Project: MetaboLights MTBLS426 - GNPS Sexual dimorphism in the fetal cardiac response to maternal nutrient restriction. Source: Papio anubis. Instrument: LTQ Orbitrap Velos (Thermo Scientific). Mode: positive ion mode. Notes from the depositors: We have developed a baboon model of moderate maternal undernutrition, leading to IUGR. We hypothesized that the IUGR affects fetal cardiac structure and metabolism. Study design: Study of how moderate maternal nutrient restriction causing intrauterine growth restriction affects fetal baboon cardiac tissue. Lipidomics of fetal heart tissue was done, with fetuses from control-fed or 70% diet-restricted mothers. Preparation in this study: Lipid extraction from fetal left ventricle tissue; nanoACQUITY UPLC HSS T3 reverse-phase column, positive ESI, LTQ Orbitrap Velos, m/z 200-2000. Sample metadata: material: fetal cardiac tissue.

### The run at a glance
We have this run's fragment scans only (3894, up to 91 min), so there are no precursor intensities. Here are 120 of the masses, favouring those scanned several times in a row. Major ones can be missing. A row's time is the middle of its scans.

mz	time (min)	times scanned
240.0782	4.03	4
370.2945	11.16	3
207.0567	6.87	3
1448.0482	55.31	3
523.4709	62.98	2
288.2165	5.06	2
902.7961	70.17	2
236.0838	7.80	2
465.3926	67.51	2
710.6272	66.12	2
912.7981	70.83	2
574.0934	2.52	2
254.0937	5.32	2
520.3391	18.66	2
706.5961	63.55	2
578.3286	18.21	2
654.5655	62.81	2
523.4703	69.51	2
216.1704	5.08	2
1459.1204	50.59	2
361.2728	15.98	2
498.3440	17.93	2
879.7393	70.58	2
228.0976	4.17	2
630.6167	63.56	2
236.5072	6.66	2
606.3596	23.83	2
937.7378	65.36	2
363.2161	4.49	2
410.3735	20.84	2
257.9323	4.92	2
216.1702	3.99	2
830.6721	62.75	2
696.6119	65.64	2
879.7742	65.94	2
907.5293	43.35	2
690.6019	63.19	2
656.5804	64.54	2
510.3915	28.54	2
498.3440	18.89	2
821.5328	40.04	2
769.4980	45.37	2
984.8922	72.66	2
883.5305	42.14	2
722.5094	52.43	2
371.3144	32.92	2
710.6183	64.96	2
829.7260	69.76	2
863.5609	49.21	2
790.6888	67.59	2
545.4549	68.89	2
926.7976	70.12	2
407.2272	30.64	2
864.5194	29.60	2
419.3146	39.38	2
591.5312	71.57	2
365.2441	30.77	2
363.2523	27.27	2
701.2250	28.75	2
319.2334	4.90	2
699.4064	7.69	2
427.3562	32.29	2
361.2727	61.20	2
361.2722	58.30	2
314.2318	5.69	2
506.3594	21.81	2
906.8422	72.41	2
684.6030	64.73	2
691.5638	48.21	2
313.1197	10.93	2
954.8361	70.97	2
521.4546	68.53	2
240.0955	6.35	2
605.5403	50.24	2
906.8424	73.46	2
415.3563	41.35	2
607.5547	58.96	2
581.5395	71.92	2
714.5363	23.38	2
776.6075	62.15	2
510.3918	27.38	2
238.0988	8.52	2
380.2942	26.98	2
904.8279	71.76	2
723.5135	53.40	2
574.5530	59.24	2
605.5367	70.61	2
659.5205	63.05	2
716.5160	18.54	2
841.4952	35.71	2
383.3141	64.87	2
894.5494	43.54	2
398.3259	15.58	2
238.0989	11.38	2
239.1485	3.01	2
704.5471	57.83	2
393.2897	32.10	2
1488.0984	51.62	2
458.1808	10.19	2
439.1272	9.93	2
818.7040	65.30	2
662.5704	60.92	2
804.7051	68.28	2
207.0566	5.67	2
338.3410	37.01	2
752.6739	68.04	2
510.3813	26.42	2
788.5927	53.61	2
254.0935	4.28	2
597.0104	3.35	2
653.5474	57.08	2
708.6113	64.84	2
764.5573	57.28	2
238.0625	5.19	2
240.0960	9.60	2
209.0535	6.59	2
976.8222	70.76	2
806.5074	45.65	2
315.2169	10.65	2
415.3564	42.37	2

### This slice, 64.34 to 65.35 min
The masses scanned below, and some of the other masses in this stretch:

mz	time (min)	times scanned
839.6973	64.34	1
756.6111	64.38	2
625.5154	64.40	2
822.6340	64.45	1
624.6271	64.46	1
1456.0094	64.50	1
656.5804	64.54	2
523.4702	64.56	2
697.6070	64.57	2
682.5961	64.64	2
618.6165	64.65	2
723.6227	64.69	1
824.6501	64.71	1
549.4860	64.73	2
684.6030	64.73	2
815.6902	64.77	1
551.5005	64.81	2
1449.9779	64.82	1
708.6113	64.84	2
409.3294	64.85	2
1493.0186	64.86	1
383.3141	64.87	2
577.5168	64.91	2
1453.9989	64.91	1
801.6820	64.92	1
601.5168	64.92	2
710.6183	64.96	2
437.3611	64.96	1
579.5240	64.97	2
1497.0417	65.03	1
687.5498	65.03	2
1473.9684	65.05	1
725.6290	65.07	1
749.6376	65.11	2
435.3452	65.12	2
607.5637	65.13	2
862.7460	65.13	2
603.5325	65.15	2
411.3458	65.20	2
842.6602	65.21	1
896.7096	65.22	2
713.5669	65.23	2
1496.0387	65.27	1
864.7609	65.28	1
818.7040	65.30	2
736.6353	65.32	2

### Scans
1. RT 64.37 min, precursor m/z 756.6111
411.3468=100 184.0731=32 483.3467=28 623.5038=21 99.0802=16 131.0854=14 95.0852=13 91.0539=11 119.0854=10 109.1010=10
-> Assigned product ions: 623.5038 C41H67O4+, 483.3467 C31H47O4+, 411.3468 C25H47O4+, 99.0802 C6H11O+. Lipid: TG 44:6 (C47H78O6, [M+NH4]+).

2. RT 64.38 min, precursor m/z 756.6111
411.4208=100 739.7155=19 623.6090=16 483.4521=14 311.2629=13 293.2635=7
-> Tentative composition C47H82NO6+.

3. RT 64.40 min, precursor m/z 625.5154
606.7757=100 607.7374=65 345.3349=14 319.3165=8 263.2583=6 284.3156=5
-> Composition C41H69O4+; not identified further. A better scan would help confirm this. Much of the strong signal is not assigned to this ion.

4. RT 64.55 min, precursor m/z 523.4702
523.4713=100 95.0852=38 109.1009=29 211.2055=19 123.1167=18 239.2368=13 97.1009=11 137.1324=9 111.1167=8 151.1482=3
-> Fragments: 211.2055 C14H27O+, 109.1009 C8H13+, 95.0852 C7H11+. Composition C33H63O4+; not identified further. Likely class: Glycerolipids.

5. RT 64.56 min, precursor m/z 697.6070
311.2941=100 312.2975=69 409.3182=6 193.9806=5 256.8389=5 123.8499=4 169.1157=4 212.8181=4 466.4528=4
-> Composition C41H81N2O6+; not identified further. Another ion of the same compound would help confirm this.

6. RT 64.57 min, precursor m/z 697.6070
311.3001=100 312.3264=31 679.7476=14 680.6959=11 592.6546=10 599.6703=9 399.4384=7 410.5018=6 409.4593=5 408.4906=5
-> Composition C41H81N2O6+; not identified further. Another ion of the same compound would help confirm this. Much of the strong signal is not assigned to this ion.

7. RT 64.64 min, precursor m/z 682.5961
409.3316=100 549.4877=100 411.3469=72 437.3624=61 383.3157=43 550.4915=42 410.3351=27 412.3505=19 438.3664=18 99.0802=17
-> Lipid: TG 38:1 (C41H76O6, [M+NH4]+). Only the total of carbons and double bonds is known.

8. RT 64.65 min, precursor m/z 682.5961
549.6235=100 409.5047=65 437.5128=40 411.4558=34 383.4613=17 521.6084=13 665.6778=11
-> Composition C41H80NO6+; not identified further. A better scan would help confirm this.

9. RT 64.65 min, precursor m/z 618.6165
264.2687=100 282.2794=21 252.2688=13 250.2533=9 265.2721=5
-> Cer 18:1;O2/23:0, C41H81NO3, [M+H-H2O]+; ceramide by its class-specific fragments.

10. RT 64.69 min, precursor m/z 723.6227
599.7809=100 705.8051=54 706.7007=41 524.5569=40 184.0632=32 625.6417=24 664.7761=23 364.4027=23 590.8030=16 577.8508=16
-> Composition C43H83N2O6+; not identified further. Another ion of the same compound would help confirm this.

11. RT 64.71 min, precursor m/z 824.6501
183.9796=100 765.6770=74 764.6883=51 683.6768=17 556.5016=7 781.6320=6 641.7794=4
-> Tentatively the lipid PC 40:2 (C48H92NO8P, [M+H-H2O]+).

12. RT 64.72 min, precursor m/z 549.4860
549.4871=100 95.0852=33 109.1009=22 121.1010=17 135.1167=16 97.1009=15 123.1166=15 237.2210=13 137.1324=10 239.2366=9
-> Ion C35H65O4+, likely [M+H-H2O]+ of C35H66O5; structure open. Likely class: Glycerolipids.

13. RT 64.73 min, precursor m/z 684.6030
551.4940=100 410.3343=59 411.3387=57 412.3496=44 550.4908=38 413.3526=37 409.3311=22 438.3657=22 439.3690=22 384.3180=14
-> Tentative composition C41H80NO6+. What was isolated is the M+2 isotope of that ion.

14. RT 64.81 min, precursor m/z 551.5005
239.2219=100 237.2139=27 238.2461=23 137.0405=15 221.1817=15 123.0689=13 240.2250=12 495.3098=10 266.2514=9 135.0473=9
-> No formula scored well. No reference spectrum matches.

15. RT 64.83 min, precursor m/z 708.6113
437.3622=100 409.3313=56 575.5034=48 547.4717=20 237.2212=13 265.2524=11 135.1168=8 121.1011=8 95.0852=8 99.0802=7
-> [M+NH4]+ of TG 40:2, C43H78O6 (rule-based lipid annotation). Sum composition; the individual chains are not resolved.

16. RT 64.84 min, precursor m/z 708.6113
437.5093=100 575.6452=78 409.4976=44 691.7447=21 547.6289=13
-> Composition C43H82NO6+; not identified further. A better scan would help confirm this.

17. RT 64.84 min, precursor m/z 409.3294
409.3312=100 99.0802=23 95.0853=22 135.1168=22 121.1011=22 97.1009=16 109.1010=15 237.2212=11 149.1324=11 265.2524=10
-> Composition C25H45O4+; not identified further.

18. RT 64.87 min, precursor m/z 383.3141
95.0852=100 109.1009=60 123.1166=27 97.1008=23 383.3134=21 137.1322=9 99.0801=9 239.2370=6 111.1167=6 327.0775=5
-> Composition C23H43O4+; not identified further.

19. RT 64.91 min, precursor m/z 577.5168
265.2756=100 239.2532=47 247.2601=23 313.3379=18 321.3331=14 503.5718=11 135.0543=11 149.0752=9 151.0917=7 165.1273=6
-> Composition C37H69O4+; not identified further. A better scan would help confirm this. Much of the strong signal is not assigned to this ion.

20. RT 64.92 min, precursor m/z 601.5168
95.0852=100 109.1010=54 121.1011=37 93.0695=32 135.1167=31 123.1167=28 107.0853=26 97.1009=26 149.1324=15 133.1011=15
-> Fragment formulas: 121.1011 C9H13+, 109.1010 C8H13+, 95.0852 C7H11+, 93.0695 C7H9+. Ion C39H69O4+, likely [M+H-H2O]+ of C39H70O5; structure open. Likely class: Glycerolipids.

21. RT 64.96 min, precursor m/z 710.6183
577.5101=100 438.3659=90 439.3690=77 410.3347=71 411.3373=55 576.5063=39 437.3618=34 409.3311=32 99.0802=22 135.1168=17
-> Tentative composition C43H82NO6+. What was isolated is the M+2 isotope of that ion.

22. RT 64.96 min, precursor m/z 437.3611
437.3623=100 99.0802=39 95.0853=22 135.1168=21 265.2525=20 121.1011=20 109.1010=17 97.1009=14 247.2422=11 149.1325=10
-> Peaks explained: 99.0802 C6H11O+, 95.0853 C7H11+. Composition C27H49O4+; not identified further.

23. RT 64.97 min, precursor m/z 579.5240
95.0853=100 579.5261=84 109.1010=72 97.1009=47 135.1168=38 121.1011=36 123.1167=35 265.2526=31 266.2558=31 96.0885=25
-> Tentative composition C37H69O4+.

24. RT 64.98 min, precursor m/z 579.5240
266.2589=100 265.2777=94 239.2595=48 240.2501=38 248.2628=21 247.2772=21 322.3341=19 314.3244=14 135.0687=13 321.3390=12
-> Tentative composition C37H69O4+. What was isolated is the M+2 isotope of that ion.

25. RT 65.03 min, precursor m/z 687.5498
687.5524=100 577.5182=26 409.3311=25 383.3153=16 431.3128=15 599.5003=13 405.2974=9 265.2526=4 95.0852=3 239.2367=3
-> Ion C41H76NaO6+, likely [M+Na]+ of C41H76O6; structure open. Likely class: Glycerolipids.

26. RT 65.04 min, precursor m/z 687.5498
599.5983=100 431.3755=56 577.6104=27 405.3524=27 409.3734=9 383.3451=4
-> Composition C41H76NaO6+; not identified further. A better scan would help confirm this.

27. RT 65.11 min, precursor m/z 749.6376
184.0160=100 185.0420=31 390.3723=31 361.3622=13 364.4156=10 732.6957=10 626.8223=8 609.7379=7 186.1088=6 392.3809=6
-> Tentative composition C45H85N2O6+. Another ion of the same compound would help confirm this.

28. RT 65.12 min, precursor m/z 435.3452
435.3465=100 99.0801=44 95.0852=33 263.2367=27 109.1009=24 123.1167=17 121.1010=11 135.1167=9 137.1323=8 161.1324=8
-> Composition C27H47O4+; not identified further.

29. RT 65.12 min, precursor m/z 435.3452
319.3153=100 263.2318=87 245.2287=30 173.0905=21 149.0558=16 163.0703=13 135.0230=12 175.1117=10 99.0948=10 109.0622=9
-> Composition C27H47O4+; not identified further. A better scan would help confirm this. Much of the strong signal is not assigned to this ion.

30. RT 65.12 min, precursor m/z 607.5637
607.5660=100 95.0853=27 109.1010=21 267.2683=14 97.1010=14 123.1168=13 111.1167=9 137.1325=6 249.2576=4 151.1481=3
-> Composition C39H75O4+; not identified further. Likely class: Glycerolipids.

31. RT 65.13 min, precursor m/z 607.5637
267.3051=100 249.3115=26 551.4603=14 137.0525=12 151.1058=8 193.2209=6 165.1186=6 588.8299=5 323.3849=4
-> Tentative composition C39H75O4+.

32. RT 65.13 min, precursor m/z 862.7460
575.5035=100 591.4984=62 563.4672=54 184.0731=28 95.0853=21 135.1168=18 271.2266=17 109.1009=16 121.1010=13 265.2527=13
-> Tentative composition C53H100NO7+.

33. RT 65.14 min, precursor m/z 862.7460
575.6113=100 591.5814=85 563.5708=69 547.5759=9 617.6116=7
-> Tentative composition C53H100NO7+. A better scan would help confirm this.

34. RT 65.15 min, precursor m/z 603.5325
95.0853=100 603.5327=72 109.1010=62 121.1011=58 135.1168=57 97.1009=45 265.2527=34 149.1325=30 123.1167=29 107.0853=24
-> Peaks explained: 265.2527 C18H33O+, 135.1168 C10H15+, 121.1011 C9H13+, 109.1010 C8H13+, 97.1009 C7H13+, 95.0853 C7H11+. Ion C39H71O4+, likely [M+H-H2O]+ of C39H72O5; structure open. Likely class: Glycerolipids.

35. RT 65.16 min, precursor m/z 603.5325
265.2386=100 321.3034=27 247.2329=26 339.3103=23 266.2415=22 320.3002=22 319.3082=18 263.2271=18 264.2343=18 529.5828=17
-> Composition C39H71O4+; not identified further. A better scan would help confirm this. Much of the strong signal is not assigned to this ion.

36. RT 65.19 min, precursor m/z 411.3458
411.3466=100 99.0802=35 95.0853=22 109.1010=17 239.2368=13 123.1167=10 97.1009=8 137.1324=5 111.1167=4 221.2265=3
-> Fragments: 109.1010 C8H13+, 99.0802 C6H11O+, 95.0853 C7H11+. Composition C25H47O4+; not identified further. Likely class: Glycerolipids.

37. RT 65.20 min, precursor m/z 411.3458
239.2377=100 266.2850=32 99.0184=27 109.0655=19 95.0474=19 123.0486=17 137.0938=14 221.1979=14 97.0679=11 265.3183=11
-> Tentative composition C25H47O4+. Much of the strong signal is not assigned to this ion.

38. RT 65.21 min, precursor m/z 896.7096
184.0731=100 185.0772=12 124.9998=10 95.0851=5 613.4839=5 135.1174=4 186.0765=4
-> Level 3: PC 44:3 | C52H98NO8P | [M+H]+. Sum composition; the individual chains are not resolved.

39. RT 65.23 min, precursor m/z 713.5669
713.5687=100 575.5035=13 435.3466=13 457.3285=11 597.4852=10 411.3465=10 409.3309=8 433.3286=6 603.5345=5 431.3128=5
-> Peaks explained: 575.5035 C37H67O4+, 457.3285 C27H46NaO4+, 435.3466 C27H47O4+. Ion C43H78NaO6+, likely [M+Na]+ of C43H78O6; structure open. Likely class: Glycerolipids.

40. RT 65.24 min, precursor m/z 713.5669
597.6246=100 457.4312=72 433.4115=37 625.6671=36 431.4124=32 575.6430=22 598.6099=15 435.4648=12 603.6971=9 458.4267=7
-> Composition C43H78NaO6+; not identified further. A better scan would help confirm this. Much of the strong signal is not assigned to this ion.

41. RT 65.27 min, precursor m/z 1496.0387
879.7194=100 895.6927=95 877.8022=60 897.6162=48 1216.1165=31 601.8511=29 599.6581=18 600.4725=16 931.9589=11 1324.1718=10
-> Tentative composition C83H150NO17P2+. What was isolated is the M+1 isotope of that ion.

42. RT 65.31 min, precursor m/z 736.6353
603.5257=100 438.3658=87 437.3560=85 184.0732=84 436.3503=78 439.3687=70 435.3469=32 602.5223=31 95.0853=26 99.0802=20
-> By mass alone: 95.0853 C7H11+. No formula scored well. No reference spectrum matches.

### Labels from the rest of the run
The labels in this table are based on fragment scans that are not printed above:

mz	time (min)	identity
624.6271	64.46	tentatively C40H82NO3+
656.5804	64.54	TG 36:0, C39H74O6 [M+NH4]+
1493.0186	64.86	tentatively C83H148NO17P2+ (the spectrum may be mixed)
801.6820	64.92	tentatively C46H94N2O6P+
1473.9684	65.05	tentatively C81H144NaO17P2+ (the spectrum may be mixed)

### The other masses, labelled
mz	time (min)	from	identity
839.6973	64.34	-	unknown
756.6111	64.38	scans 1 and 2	TG 44:6, C47H78O6 [M+NH4]+
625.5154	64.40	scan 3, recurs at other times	probably C41H69O4+ (the spectrum may be mixed) (perhaps background, or a peak's tail)
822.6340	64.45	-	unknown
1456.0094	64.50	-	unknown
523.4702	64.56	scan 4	C33H63O4+
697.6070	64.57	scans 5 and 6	probably C41H81N2O6+
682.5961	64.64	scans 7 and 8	TG 38:1, C41H76O6 [M+NH4]+
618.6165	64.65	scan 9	Cer 18:1;O2/23:0, C41H81NO3 [M+H-H2O]+
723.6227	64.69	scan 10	probably C43H83N2O6+
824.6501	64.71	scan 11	tentatively PC 40:2, C48H92NO8P [M+H-H2O]+
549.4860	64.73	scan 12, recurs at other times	probably C35H66O5 [M+H-H2O]+ (perhaps background, or a peak's tail)
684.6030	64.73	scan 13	perhaps an isotope peak of C41H80NO6+
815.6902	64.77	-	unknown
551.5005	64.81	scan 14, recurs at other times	unknown (perhaps background, or a peak's tail)
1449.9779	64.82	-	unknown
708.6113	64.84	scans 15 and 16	TG 40:2, C43H78O6 [M+NH4]+
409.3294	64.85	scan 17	C25H45O4+
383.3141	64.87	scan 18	C23H43O4+
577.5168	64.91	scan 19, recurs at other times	probably C37H69O4+ (the spectrum may be mixed) (perhaps background, or a peak's tail)
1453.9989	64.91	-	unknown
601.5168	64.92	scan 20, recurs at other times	probably C39H70O5 [M+H-H2O]+ (perhaps background, or a peak's tail)
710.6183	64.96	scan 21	perhaps an isotope peak of C43H82NO6+
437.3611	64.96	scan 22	C27H49O4+
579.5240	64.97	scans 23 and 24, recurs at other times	perhaps an isotope peak of C37H69O4+ (perhaps background, or a peak's tail)
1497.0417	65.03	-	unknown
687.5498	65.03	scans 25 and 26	probably C41H76O6 [M+Na]+
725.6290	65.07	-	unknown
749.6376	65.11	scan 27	tentatively C45H85N2O6+
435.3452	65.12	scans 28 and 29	C27H47O4+
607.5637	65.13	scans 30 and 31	C39H75O4+
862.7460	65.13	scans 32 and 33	tentatively C53H100NO7+
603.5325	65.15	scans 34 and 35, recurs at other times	probably C39H72O5 [M+H-H2O]+ (perhaps background, or a peak's tail)
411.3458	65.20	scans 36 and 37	C25H47O4+
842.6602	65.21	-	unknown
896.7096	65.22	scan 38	PC 44:3, C52H98NO8P [M+H]+
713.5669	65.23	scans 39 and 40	probably C43H78O6 [M+Na]+
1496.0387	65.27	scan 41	perhaps an isotope peak of C83H150NO17P2+
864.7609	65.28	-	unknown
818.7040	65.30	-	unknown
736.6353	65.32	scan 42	unknown